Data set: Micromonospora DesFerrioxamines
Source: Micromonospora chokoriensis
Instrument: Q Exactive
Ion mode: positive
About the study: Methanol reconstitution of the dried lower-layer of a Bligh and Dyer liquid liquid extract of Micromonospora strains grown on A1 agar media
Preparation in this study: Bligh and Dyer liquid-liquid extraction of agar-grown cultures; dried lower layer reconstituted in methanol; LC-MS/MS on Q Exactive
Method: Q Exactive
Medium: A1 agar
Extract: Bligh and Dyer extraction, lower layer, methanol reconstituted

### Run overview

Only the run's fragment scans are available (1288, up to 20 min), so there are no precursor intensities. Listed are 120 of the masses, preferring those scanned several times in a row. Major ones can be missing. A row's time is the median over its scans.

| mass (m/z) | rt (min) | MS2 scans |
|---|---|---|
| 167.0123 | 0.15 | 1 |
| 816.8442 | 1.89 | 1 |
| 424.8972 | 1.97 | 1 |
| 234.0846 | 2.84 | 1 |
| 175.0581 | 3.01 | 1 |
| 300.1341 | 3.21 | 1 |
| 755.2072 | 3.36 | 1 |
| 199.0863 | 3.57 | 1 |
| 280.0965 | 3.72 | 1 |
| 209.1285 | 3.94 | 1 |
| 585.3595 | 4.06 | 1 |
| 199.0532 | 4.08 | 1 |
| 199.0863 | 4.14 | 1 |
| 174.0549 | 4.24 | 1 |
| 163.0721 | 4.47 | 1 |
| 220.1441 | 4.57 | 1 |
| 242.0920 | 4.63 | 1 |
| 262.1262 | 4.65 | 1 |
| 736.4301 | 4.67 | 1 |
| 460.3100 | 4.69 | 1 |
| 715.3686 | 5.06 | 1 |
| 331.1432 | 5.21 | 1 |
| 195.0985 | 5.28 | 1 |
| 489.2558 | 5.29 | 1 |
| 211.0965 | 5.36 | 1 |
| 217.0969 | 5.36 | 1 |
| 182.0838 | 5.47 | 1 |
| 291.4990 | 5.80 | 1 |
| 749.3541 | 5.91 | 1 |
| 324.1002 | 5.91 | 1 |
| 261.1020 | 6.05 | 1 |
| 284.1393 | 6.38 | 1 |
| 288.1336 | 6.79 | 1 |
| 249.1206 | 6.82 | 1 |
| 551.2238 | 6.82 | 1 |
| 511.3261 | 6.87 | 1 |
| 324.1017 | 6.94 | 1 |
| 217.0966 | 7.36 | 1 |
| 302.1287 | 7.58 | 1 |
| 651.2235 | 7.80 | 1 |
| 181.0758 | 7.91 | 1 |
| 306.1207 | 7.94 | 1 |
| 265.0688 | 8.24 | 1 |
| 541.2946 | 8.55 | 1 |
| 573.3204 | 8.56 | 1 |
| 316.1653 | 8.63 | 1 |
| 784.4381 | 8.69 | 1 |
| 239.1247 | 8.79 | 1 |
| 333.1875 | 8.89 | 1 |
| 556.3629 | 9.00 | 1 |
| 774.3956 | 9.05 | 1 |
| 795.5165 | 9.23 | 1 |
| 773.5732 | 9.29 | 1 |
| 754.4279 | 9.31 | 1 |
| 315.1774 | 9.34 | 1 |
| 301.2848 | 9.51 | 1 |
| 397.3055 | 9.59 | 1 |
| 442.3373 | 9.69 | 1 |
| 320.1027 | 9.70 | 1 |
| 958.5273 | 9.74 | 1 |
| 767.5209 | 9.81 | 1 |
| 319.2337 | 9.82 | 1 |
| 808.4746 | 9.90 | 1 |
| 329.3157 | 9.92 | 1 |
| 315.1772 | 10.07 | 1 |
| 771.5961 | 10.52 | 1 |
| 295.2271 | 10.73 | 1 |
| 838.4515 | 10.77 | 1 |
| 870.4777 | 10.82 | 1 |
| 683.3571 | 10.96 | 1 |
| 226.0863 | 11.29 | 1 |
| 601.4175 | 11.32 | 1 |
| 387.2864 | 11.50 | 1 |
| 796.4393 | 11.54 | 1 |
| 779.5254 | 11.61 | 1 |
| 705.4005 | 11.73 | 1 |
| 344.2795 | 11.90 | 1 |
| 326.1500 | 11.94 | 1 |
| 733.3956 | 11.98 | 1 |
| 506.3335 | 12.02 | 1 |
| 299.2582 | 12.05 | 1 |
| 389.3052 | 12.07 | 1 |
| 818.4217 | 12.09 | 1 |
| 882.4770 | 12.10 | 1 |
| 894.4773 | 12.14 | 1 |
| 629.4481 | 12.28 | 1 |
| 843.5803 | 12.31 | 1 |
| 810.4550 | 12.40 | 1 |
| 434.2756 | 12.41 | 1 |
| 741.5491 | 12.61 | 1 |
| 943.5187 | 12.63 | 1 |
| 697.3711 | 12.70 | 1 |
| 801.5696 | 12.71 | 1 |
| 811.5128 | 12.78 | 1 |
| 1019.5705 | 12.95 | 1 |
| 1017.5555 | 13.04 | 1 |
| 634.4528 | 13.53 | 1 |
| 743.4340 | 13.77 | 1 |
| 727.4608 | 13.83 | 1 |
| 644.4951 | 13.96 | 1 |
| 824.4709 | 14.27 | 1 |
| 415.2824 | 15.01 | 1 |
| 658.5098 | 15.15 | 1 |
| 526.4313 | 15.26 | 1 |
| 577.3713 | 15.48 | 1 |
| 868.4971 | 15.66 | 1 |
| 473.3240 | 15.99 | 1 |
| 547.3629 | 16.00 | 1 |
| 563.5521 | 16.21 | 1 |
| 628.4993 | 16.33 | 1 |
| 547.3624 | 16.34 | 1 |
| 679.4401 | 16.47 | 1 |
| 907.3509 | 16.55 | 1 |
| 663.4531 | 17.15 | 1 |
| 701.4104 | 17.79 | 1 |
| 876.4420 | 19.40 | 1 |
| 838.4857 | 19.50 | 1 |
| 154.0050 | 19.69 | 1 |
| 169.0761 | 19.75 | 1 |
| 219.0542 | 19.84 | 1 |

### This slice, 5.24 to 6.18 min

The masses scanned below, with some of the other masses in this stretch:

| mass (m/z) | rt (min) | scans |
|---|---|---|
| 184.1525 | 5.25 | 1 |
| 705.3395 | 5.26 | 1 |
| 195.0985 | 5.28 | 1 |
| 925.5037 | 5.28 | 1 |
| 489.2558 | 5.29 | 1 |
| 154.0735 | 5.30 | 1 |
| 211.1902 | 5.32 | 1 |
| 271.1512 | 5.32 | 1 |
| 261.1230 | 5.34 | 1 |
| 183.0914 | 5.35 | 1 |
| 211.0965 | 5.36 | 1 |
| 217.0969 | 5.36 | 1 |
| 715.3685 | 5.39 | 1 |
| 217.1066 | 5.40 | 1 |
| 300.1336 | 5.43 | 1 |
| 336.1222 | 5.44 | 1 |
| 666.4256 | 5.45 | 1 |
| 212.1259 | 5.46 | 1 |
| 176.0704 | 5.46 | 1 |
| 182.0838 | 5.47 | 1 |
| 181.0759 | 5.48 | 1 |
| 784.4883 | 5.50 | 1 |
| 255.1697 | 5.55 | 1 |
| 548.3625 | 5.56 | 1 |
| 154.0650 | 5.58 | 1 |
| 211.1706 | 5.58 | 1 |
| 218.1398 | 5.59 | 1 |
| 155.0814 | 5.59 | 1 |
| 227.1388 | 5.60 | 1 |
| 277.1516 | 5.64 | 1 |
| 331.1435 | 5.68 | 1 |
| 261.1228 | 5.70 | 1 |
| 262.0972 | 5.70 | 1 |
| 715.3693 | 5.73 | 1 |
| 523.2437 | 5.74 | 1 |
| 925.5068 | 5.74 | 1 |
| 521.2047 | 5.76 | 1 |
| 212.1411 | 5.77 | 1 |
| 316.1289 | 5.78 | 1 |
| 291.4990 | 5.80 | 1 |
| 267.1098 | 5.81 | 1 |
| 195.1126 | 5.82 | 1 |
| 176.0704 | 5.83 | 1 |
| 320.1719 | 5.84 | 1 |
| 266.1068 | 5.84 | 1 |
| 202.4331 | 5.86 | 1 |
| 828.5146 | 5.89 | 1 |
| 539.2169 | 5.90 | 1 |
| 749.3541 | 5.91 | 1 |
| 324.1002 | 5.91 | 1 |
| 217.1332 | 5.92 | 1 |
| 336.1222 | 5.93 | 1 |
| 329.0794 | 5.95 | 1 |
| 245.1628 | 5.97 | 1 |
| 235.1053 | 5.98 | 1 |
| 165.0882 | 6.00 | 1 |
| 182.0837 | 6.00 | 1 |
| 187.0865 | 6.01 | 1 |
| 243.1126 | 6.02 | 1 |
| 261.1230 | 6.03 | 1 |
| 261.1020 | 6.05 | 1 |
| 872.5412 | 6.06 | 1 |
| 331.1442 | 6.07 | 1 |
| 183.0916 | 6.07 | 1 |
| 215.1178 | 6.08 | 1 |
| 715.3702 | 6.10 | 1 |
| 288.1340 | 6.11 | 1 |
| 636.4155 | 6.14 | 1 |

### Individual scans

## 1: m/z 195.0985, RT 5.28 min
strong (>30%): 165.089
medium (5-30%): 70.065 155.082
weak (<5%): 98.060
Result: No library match. Tentative formulas, best first: C7H11N6O+, score 0.29. Neutral losses: CH2O to 165.089. By mass alone: 155.082 C7H11N2O2+.

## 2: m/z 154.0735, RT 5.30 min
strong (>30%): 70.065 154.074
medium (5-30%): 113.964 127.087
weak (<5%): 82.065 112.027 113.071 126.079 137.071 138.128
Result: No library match. Formula: undetermined. Neutral losses: C3H6 to 112.027. By mass alone: 137.071 C7H9N2O+, 113.071 C5H9N2O+, 82.065 C5H8N+.

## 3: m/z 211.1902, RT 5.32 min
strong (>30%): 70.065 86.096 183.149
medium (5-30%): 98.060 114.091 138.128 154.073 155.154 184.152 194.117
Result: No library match. Formula: undetermined. By mass alone: 155.154 C9H19N2+, 138.128 C9H16N+, 86.096 C5H12N+, 70.065 C4H8N+.

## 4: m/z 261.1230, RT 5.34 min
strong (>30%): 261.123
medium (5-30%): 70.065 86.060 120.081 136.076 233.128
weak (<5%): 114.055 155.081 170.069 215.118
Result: C14H17N2O3+; most likely C14H16N2O3 as [M+H]+. No structure assigned. Estimated probability 0.99. Likely class: Carboxylic acids and derivatives.
Candidates for C14H16N2O3 [M+H]+, with the chance of each:
- 18% cyclo(-L-Phe-D-6-Hyp), O=C1C(Cc2ccccc2)N=C(O)C2(O)CCCN12
- 13% cyclo(Phe-4-Hyp), O=C1C(Cc2ccccc2)N=C(O)C2CC(O)CN12
- 13% cyclo(tyrosyl-prolyl), O=C1NC(Cc2ccc(O)cc2)C(=O)N2CCCC12
- 5% O=C1NC(Cc2ccccc2)C(=O)N2CCC(O)C12
- 4% 3S-hydroxylcyclo(S-Pro-S-Phe), O=C1NC(Cc2ccccc2)C(=O)N2C(O)CCC12
- 47% none of these
Peak formulas, by exact mass:
- 261.123 C14H17N2O3+ precursor
- 233.128 C13H17N2O2+ loss of CO
- 215.118 C13H15N2O+ loss of CH2O2
- 155.081 C7H11N2O2+
- 136.076 C8H10NO+
- 120.081 C8H10N+
- 114.055 C5H8NO2+
- 86.060 C4H8NO+
- 70.065 C4H8N+

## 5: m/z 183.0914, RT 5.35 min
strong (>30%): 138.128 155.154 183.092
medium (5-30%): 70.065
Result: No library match. Formula: undetermined.

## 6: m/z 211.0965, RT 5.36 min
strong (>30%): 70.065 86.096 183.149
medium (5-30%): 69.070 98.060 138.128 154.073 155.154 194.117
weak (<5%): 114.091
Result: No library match. Formula: undetermined. By mass alone: 70.065 C4H8N+, 69.070 C5H9+.

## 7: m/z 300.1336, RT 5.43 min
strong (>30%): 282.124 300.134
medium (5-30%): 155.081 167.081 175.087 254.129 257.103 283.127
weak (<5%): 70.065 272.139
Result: C16H18N3O3+; most likely C16H17N3O3 as [M+H]+. No structure assigned. Estimated probability 0.94.
Candidates for C16H17N3O3 [M+H]+, with the chance of each:
- 45% O=C1C2CC3(O)c4ccccc4NC3N2C(=O)C2CCCN12
- 3% O=C1NC(CC23OC2Nc2ccccc23)C(=O)N2CCCC12 (in silico)
- 52% none of these
Peak formulas, by exact mass:
- 300.134 C16H18N3O3+ precursor
- 282.124 C16H16N3O2+ loss of H2O
- 272.139 C15H18N3O2+ loss of CO
- 254.129 C15H16N3O+ loss of CH2O2
- 175.087 C10H11N2O+
- 167.081 C8H11N2O2+
- 155.081 C7H11N2O2+
- 70.065 C4H8N+

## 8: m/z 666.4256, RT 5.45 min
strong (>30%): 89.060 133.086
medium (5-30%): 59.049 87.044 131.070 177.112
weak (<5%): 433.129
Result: C29H64NO15+; most likely C29H60O15 as [M+NH4]+. No structure assigned. Estimated probability 0.83. Likely class: Organooxygen compounds.
Candidates for C29H60O15 [M+NH4]+, with the chance of each:
- 16% COCCOCCOCCOCCOCCOCCOCCOCCOCCOCCOCCOCCOCCOCCO
- 6% OCCOCCOCCOCCOCCOCCOCCCOCCOCCOCCOCCOCCOCCOCCO (in silico)
- 78% none of these
Peak formulas, by exact mass:
- 177.112 C8H17O4+
- 133.086 C6H13O3+
- 131.070 C6H11O3+
- 89.060 C4H9O2+
- 87.044 C4H7O2+
- 59.049 C3H7O+

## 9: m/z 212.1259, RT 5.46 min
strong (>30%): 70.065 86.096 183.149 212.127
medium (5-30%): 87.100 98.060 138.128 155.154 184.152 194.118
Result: Best ion formula, uncertain: C11H18NO3+. Estimated probability 0.72.
Peak formulas, by exact mass:
- 212.127 C11H18NO3+ precursor
- 194.118 C11H16NO2+ loss of H2O
- 138.128 C9H16N+ loss of C2H2O3
- 98.060 C5H8NO+
- 86.096 C5H12N+
- 70.065 C4H8N+

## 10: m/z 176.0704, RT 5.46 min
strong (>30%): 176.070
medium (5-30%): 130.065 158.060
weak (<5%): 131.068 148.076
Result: C10H10NO2+; most likely C10H9NO2 as [M+H]+. No structure assigned. Estimated probability 0.95.
Peak formulas, by exact mass:
- 176.070 C10H10NO2+ precursor
- 158.060 C10H8NO+ loss of H2O
- 148.076 C9H10NO+ loss of CO
- 130.065 C9H8N+ loss of CH2O2

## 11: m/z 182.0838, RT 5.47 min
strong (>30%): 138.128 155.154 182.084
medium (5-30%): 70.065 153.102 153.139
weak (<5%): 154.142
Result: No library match. Formula: undetermined.

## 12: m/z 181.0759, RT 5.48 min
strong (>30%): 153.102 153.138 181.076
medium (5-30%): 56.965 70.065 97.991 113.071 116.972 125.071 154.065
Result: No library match. Formula: undetermined.

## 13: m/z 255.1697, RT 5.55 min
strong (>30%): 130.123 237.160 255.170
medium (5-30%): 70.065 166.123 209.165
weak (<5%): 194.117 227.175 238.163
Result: C13H23N2O3+; most likely C13H22N2O3 as [M+H]+. No structure assigned. Estimated probability 0.77. Likely class: Carboxylic acids and derivatives.
Peak formulas, by exact mass:
- 255.170 C13H23N2O3+ precursor
- 237.160 C13H21N2O2+ loss of H2O
- 227.175 C12H23N2O2+ loss of CO
- 209.165 C12H21N2O+ loss of CH2O2
- 194.117 C11H16NO2+ loss of C2H7NO
- 166.123 C10H16NO+ loss of C3H7NO2
- 130.123 C7H16NO+
- 70.065 C4H8N+

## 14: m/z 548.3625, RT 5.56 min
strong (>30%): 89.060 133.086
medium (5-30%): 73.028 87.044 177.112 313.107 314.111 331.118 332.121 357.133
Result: C24H54NO12+; most likely C24H50O12 as [M+NH4]+. No structure assigned. Estimated probability 0.90. Likely class: Organooxygen compounds.
Candidates for C24H50O12 [M+NH4]+, with the chance of each:
- 13% CCOCCOCCOCCOCCOCCOCCOCCOCCOCCOCCOCCO (in silico)
- 87% none of these
Peak formulas, by exact mass:
- 177.112 C8H17O4+
- 133.086 C6H13O3+
- 89.060 C4H9O2+
- 87.044 C4H7O2+
- 73.028 C3H5O2+

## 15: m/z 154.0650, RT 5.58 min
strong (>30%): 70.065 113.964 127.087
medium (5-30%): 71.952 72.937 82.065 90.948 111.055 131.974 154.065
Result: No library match. Formula: undetermined.

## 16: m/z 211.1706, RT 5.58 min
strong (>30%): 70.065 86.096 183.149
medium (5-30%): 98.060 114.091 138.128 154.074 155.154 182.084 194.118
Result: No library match. Formula: undetermined.

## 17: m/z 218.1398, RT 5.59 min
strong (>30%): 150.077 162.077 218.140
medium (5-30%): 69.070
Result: C11H16N5+; most likely C11H15N5 as [M+H]+. No structure assigned. Estimated probability 0.99.
Candidates for C11H15N5 [M+H]+, with the chance of each:
- 38% 9-methyl-N-(3-methylbut-2-enyl)purin-6-amine, CC(C)=CCNc1ncnc2c1ncn2C
- 17% CC(C)=CCNc1ncnc2c1cnn2C
- 4% N-methyl-N-(3-methylbut-2-enyl)-7H-purin-6-amine, CC(C)=CCN(C)c1ncnc2nc[nH]c12
- 3% 7-methyl-N-(3-methylbut-2-enyl)purin-6-amine, CC(C)=CCNc1ncnc2ncn(C)c12
- 38% none of these
Peak formulas, by exact mass:
- 218.140 C11H16N5+ precursor
- 162.077 C7H8N5+ loss of C4H8
- 150.077 C6H8N5+ loss of C5H8
- 69.070 C5H9+

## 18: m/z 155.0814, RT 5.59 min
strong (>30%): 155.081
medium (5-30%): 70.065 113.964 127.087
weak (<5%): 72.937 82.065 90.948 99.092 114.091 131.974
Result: The ion is C7H11N2O2+. Estimated probability 0.99. Likely class: Carboxylic acids and derivatives.
Peak formulas, by exact mass:
- 155.081 C7H11N2O2+ precursor
- 127.087 C6H11N2O+ loss of CO
- 99.092 C5H11N2+ loss of C2O2
- 82.065 C5H8N+ loss of C2H3NO2
- 70.065 C4H8N+ loss of C3H3NO2

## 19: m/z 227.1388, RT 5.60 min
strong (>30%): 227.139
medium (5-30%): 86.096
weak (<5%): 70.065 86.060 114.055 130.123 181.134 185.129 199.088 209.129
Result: C11H19N2O3+; most likely C11H18N2O3 as [M+H]+. No structure assigned. Estimated probability 0.90. Likely class: Carboxylic acids and derivatives.
Candidates for C11H18N2O3 [M+H]+, with the chance of each:
- 10% CC(C)CC1NC(=O)C2C(O)CCN2C1=O
- 9% CC(C)CC1N=C(O)C2CCC(O)N2C1=O
- 4% cyclo(L-Leu-L-4-Hyp), CC(C)CC1NC(=O)C2CC(O)CN2C1=O
- 77% none of these
Peak formulas, by exact mass:
- 227.139 C11H19N2O3+ precursor
- 209.129 C11H17N2O2+ loss of H2O
- 185.129 C9H17N2O2+ loss of C2H2O
- 181.134 C10H17N2O+ loss of CH2O2
- 130.123 C7H16NO+ loss of C4H3NO2
- 114.055 C5H8NO2+
- 86.096 C5H12N+
- 86.060 C4H8NO+
- 70.065 C4H8N+

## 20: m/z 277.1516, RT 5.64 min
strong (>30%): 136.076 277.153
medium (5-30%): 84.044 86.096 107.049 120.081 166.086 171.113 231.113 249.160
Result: Best ion formula, uncertain: C13H22N2NaO3+. This ion alone may not settle the call. Estimated probability 0.66.
Peak formulas, by exact mass:
- 277.153 C13H22N2NaO3+ precursor
- 171.113 C8H15N2O2+
- 166.086 C9H12NO2+
- 136.076 C8H10NO+
- 120.081 C8H10N+
- 107.049 C7H7O+
- 86.096 C5H12N+
- 84.044 C4H6NO+

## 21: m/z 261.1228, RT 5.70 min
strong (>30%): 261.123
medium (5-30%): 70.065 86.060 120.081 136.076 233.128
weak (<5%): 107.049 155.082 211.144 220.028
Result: The ion is C14H17N2O3+. Estimated probability 1.00. Likely class: Carboxylic acids and derivatives.
Peak formulas, by exact mass:
- 261.123 C14H17N2O3+ precursor
- 233.128 C13H17N2O2+ loss of CO
- 155.082 C7H11N2O2+
- 136.076 C8H10NO+
- 120.081 C8H10N+
- 107.049 C7H7O+
- 86.060 C4H8NO+
- 70.065 C4H8N+

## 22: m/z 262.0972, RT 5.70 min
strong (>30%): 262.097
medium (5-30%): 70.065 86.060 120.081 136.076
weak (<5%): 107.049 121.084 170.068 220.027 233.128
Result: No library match. Formula: undetermined. By mass alone: 136.076 C8H10NO+, 120.081 C8H10N+, 86.060 C4H8NO+, 70.065 C4H8N+.

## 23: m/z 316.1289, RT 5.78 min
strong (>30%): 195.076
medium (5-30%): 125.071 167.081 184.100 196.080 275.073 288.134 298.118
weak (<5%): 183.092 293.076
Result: C16H18N3O4+; most likely C16H17N3O4 as [M+H]+. No structure assigned. Estimated probability 0.94.
Peak formulas, by exact mass:
- 298.118 C16H16N3O3+ loss of H2O
- 288.134 C15H18N3O3+ loss of CO
- 195.076 C9H11N2O3+
- 183.092 C12H11N2+
- 167.081 C8H11N2O2+
- 125.071 C6H9N2O+

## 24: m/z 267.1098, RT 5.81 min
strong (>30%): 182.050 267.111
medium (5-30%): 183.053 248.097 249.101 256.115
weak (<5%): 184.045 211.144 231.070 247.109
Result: [M+H]+ of C11H15N5OS; best candidate, uncertain: CSc1nc(NCC=C(C)CO)c2[nH]cnc2n1. Estimated probability 0.67. Likely class: Imidazopyrimidines. The selected precursor is its M+1 isotope peak.

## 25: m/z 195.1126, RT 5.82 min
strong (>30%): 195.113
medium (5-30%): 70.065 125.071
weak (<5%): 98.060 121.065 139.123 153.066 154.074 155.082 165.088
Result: C10H15N2O2+; most likely C10H14N2O2 as [M+H]+. No structure assigned. Estimated probability 0.72.
Candidates for C10H14N2O2 [M+H]+, with the chance of each:
- 27% O=C1C2CCCN2C(=O)C2CCCN12
- 15% C=CCC1NC(=O)C2CCCN2C1=O
- 6% 3,6-bis(prop-2-enyl)piperazine-2,5-dione, C=CCC1NC(=O)C(CC=C)NC1=O
- 52% none of these
Peak formulas, by exact mass:
- 195.113 C10H15N2O2+ precursor
- 155.082 C7H11N2O2+ loss of C3H4
- 154.074 C7H10N2O2+•
- 153.066 C7H9N2O2+ loss of C3H6
- 139.123 C8H15N2+ loss of C2O2
- 125.071 C6H9N2O+ loss of C4H6O
- 121.065 C8H9O+ loss of C2H6N2O
- 98.060 C5H8NO+ loss of C5H7NO
- 70.065 C4H8N+

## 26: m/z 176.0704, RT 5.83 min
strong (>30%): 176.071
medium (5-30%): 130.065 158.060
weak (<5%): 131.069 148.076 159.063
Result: C10H10NO2+; most likely C10H9NO2 as [M+H]+. No structure assigned. Estimated probability 0.95.
Peak formulas, by exact mass:
- 176.071 C10H10NO2+ precursor
- 158.060 C10H8NO+ loss of H2O
- 148.076 C9H10NO+ loss of CO
- 130.065 C9H8N+ loss of CH2O2

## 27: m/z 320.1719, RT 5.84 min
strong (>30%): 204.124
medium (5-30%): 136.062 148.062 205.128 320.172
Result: C15H22N5O3+; most likely C15H21N5O3 as [M+H]+. No structure assigned. Estimated probability 0.99.
Peak formulas, by exact mass:
- 320.172 C15H22N5O3+ precursor
- 204.124 C10H14N5+
- 148.062 C6H6N5+
- 136.062 C5H6N5+

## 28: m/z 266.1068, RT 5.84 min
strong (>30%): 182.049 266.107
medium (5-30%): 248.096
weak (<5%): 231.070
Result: Likely CSc1nc(NCC=C(C)CO)c2[nH]cnc2n1 (C11H15N5OS, [M+H]+). Estimated probability 0.80. Likely class: Imidazopyrimidines.
Candidates for C11H15N5OS [M+H]+, with the chance of each:
- 80% CSc1nc(NCC=C(C)CO)c2[nH]cnc2n1
- 20% none of these
Peak formulas, by exact mass:
- 266.107 C11H16N5OS+ precursor
- 248.096 C11H14N5S+ loss of H2O
- 231.070 C11H11N4S+ loss of H2O + NH3
- 182.049 C6H8N5S+ loss of C5H8O

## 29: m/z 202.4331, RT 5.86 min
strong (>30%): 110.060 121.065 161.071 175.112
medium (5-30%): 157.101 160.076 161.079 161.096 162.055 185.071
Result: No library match. Formula: undetermined.

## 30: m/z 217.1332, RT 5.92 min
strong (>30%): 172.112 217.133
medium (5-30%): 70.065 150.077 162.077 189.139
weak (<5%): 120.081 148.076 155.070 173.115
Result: C13H17N2O+; most likely C13H16N2O as [M+H]+. No structure assigned. Estimated probability 0.71.
Candidates for C13H16N2O [M+H]+, with the chance of each:
- 8% O=C1NC2CCCN2C1Cc1ccccc1 (in silico)
- 4% O=C1NC(c2ccccc2)CN2CCCC12 (in silico)
- 88% none of these
Peak formulas, by exact mass:
- 217.133 C13H17N2O+ precursor
- 189.139 C12H17N2+ loss of CO
- 172.112 C12H14N+ loss of CH3NO
- 148.076 C9H10NO+ loss of C4H7N
- 120.081 C8H10N+ loss of C5H7NO
- 70.065 C4H8N+

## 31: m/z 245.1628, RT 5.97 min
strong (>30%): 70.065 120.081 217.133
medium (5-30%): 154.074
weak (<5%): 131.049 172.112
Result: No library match. Formula: undetermined. By mass alone: 120.081 C8H10N+, 70.065 C4H8N+.

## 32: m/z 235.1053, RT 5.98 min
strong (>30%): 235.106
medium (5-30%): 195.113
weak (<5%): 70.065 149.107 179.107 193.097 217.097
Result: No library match. Tentative formulas, best first: C10H16N2NaO3+, score 0.13. By mass alone: 149.107 C9H13N2+.

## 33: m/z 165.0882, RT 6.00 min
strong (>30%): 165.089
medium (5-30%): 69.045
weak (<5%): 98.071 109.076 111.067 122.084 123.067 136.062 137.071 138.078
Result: C6H9N6+; most likely C6H8N6 as [M+H]+. No structure assigned. Estimated probability 0.83.
Peak formulas, by exact mass:
- 165.089 C6H9N6+ precursor
- 138.078 C5H8N5+ loss of HCN
- 136.062 C5H6N5+ loss of CH3N
- 123.067 C5H7N4+ loss of CH2N2
- 111.067 C4H7N4+ loss of C2H2N2
- 98.071 C4H8N3+ loss of C2HN3
- 69.045 C3H5N2+ loss of C3H4N4

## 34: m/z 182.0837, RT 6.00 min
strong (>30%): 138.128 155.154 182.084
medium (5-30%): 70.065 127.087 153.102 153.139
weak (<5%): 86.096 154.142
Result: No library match. Formula: undetermined.

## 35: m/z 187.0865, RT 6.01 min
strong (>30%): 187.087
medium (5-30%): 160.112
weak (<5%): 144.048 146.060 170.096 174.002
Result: Best ion formula, uncertain: C11H11N2O+.

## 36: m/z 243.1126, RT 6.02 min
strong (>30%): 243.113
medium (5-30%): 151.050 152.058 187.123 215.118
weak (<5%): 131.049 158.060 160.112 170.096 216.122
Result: The ion is C14H15N2O2+. Estimated probability 1.00.
Peak formulas, by exact mass:
- 243.113 C14H15N2O2+ precursor
- 215.118 C13H15N2O+ loss of CO
- 187.123 C12H15N2+ loss of C2O2
- 170.096 C12H12N+ loss of C2H3NO2
- 160.112 C11H14N+ loss of C3HNO2
- 158.060 C10H8NO+ loss of C4H7NO
- 152.058 C7H8N2O2+•
- 151.050 C7H7N2O2+ loss of C7H8
- 131.049 C9H7O+

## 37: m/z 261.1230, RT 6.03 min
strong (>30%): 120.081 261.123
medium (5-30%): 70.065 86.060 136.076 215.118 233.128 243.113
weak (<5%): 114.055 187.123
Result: C14H17N2O3+; most likely C14H16N2O3 as [M+H]+. No structure assigned. Estimated probability 0.97. Likely class: Carboxylic acids and derivatives.
Candidates for C14H16N2O3 [M+H]+, with the chance of each:
- 18% cyclo(-L-Phe-D-6-Hyp), O=C1C(Cc2ccccc2)N=C(O)C2(O)CCCN12
- 13% cyclo(Phe-4-Hyp), O=C1C(Cc2ccccc2)N=C(O)C2CC(O)CN12
- 13% cyclo(tyrosyl-prolyl), O=C1NC(Cc2ccc(O)cc2)C(=O)N2CCCC12
- 5% O=C1NC(Cc2ccccc2)C(=O)N2CCC(O)C12
- 4% 3S-hydroxylcyclo(S-Pro-S-Phe), O=C1NC(Cc2ccccc2)C(=O)N2C(O)CCC12
- 47% none of these
Peak formulas, by exact mass:
- 261.123 C14H17N2O3+ precursor
- 243.113 C14H15N2O2+ loss of H2O
- 233.128 C13H17N2O2+ loss of CO
- 215.118 C13H15N2O+ loss of CH2O2
- 187.123 C12H15N2+ loss of C2H2O3
- 136.076 C8H10NO+
- 120.081 C8H10N+
- 114.055 C5H8NO2+
- 86.060 C4H8NO+
- 70.065 C4H8N+

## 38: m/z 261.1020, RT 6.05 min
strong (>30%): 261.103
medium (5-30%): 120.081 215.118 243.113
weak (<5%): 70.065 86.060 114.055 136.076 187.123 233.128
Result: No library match. Formula: undetermined. By mass alone: 136.076 C8H10NO+, 120.081 C8H10N+, 114.055 C5H8NO2+, 86.060 C4H8NO+, 70.065 C4H8N+.

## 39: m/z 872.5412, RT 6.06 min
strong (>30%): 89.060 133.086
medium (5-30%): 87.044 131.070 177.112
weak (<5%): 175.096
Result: Likely OCCOCCOCCOCCOCCOCCOCCOCCOCCOCCOCCOCCOCCOCCOCCOCCOCCOCCOCCO (C38H78O20, [M+NH4]+). Estimated probability 0.73. Likely class: Organooxygen compounds.
Candidates for C38H78O20 [M+NH4]+, with the chance of each:
- 73% OCCOCCOCCOCCOCCOCCOCCOCCOCCOCCOCCOCCOCCOCCOCCOCCOCCOCCOCCO
- 27% none of these
Peak formulas, by exact mass:
- 177.112 C8H17O4+
- 175.096 C8H15O4+
- 133.086 C6H13O3+
- 131.070 C6H11O3+
- 89.060 C4H9O2+
- 87.044 C4H7O2+

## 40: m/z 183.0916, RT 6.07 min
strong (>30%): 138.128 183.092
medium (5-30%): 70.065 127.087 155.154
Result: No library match. Formula: undetermined.

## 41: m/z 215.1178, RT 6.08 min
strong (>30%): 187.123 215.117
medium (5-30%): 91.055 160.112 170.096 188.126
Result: The ion is C13H15N2O+. Estimated probability 0.97.
Peak formulas, by exact mass:
- 215.117 C13H15N2O+ precursor
- 187.123 C12H15N2+ loss of CO
- 170.096 C12H12N+ loss of CH3NO
- 160.112 C11H14N+ loss of C2HNO
- 91.055 C7H7+

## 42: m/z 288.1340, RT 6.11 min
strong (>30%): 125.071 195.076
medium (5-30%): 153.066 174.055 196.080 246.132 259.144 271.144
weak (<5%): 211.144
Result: The ion is C15H18N3O3+. Estimated probability 0.94.
Peak formulas, by exact mass:
- 195.076 C9H11N2O3+ loss of C6H7N
- 174.055 C10H8NO2+
- 153.066 C7H9N2O2+
- 125.071 C6H9N2O+

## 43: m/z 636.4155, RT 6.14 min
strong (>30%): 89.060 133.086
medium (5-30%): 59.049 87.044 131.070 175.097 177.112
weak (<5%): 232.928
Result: C28H62NO14+; most likely C28H58O14 as [M+NH4]+. No structure assigned. Estimated probability 0.93. Likely class: Organooxygen compounds.
Candidates for C28H58O14 [M+NH4]+, with the chance of each:
- 19% CCOCCOCCOCCOCCOCCOCCOCCOCCOCCOCCOCCOCCOCCO
- 13% OCCOCCOCCOCCOCCOCCOCCCCOCCOCCOCCOCCOCCOCCO (in silico)
- 68% none of these
Peak formulas, by exact mass:
- 177.112 C8H17O4+
- 175.097 C8H15O4+
- 133.086 C6H13O3+
- 131.070 C6H11O3+
- 89.060 C4H9O2+
- 87.044 C4H7O2+
- 59.049 C3H7O+

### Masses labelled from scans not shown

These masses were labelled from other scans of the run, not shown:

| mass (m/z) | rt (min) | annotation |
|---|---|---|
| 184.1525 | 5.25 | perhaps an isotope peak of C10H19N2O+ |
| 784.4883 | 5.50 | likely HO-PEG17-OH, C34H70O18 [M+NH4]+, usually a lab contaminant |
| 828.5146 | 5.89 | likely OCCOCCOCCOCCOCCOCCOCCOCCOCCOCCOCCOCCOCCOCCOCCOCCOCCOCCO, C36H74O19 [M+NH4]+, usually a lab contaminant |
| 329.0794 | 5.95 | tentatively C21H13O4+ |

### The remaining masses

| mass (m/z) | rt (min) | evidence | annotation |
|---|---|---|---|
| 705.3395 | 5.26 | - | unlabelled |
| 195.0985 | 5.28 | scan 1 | unlabelled |
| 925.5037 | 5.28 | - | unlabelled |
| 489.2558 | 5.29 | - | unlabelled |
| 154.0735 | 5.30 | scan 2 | unlabelled |
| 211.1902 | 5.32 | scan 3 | unlabelled |
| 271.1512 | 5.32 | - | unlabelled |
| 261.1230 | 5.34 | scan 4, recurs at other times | probably C14H16N2O3 [M+H]+ (perhaps background, or a peak's tail) |
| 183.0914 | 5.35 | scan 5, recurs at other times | unlabelled (perhaps background, or a peak's tail) |
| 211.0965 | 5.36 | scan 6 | unlabelled |
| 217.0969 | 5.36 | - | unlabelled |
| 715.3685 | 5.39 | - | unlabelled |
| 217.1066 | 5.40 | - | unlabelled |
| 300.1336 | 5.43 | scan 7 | probably C16H17N3O3 [M+H]+ |
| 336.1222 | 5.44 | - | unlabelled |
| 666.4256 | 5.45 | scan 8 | probably C29H60O15 [M+NH4]+, in a PEG-type series, so probably a contaminant |
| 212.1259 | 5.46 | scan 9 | tentatively C11H18NO3+ |
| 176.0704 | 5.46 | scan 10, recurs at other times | probably C10H9NO2 [M+H]+ (perhaps background, or a peak's tail) |
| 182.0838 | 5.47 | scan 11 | unlabelled |
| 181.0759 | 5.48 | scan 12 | unlabelled |
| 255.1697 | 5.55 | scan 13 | probably C13H22N2O3 [M+H]+ |
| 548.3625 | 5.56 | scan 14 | probably C24H50O12 [M+NH4]+ |
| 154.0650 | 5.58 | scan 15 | unlabelled |
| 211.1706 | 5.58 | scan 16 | unlabelled |
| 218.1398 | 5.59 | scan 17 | probably C11H15N5 [M+H]+ |
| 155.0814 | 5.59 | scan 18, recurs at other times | C7H11N2O2+ (perhaps background, or a peak's tail) |
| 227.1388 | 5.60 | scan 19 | probably C11H18N2O3 [M+H]+ |
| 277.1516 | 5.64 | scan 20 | tentatively C13H22N2NaO3+ |
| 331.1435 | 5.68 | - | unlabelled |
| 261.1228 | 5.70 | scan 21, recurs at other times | C14H17N2O3+ (perhaps background, or a peak's tail) |
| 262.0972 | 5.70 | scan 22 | unlabelled |
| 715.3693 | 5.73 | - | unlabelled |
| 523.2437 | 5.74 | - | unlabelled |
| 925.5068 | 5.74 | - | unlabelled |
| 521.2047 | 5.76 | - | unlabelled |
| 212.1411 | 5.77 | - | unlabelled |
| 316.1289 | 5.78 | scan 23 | probably C16H17N3O4 [M+H]+ |
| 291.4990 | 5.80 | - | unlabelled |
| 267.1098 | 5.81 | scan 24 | perhaps an isotope peak of C11H16N5OS+ |
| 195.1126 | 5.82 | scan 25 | probably C10H14N2O2 [M+H]+ |
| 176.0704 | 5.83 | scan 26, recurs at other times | probably C10H9NO2 [M+H]+ (perhaps background, or a peak's tail) |
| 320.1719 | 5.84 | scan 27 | probably C15H21N5O3 [M+H]+ |
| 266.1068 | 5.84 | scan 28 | likely CSc1nc(NCC=C(C)CO)c2[nH]cnc2n1, C11H15N5OS [M+H]+ |
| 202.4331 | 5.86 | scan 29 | unlabelled |
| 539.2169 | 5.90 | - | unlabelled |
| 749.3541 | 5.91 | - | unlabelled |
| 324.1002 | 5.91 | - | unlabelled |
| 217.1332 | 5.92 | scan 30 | probably C13H16N2O [M+H]+ |
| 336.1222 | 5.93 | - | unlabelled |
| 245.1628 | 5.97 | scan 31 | unlabelled |
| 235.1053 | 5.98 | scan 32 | unlabelled |
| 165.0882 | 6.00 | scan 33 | probably C6H8N6 [M+H]+ |
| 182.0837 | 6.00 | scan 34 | unlabelled |
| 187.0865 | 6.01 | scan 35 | tentatively C11H11N2O+ |
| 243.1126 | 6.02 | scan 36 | C14H15N2O2+ |
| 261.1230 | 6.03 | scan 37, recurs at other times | probably C14H16N2O3 [M+H]+ (perhaps background, or a peak's tail) |
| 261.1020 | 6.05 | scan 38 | unlabelled |
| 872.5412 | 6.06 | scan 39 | likely OCCOCCOCCOCCOCCOCCOCCOCCOCCOCCOCCOCCOCCOCCOCCOCCOCCOCCOCCO, C38H78O20 [M+NH4]+, usually a lab contaminant |
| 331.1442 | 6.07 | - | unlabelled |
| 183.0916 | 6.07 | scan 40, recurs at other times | unlabelled (perhaps background, or a peak's tail) |
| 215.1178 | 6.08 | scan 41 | C13H15N2O+ |
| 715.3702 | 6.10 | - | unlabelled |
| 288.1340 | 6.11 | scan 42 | C15H18N3O3+ |
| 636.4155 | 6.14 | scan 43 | probably C28H58O14 [M+NH4]+ |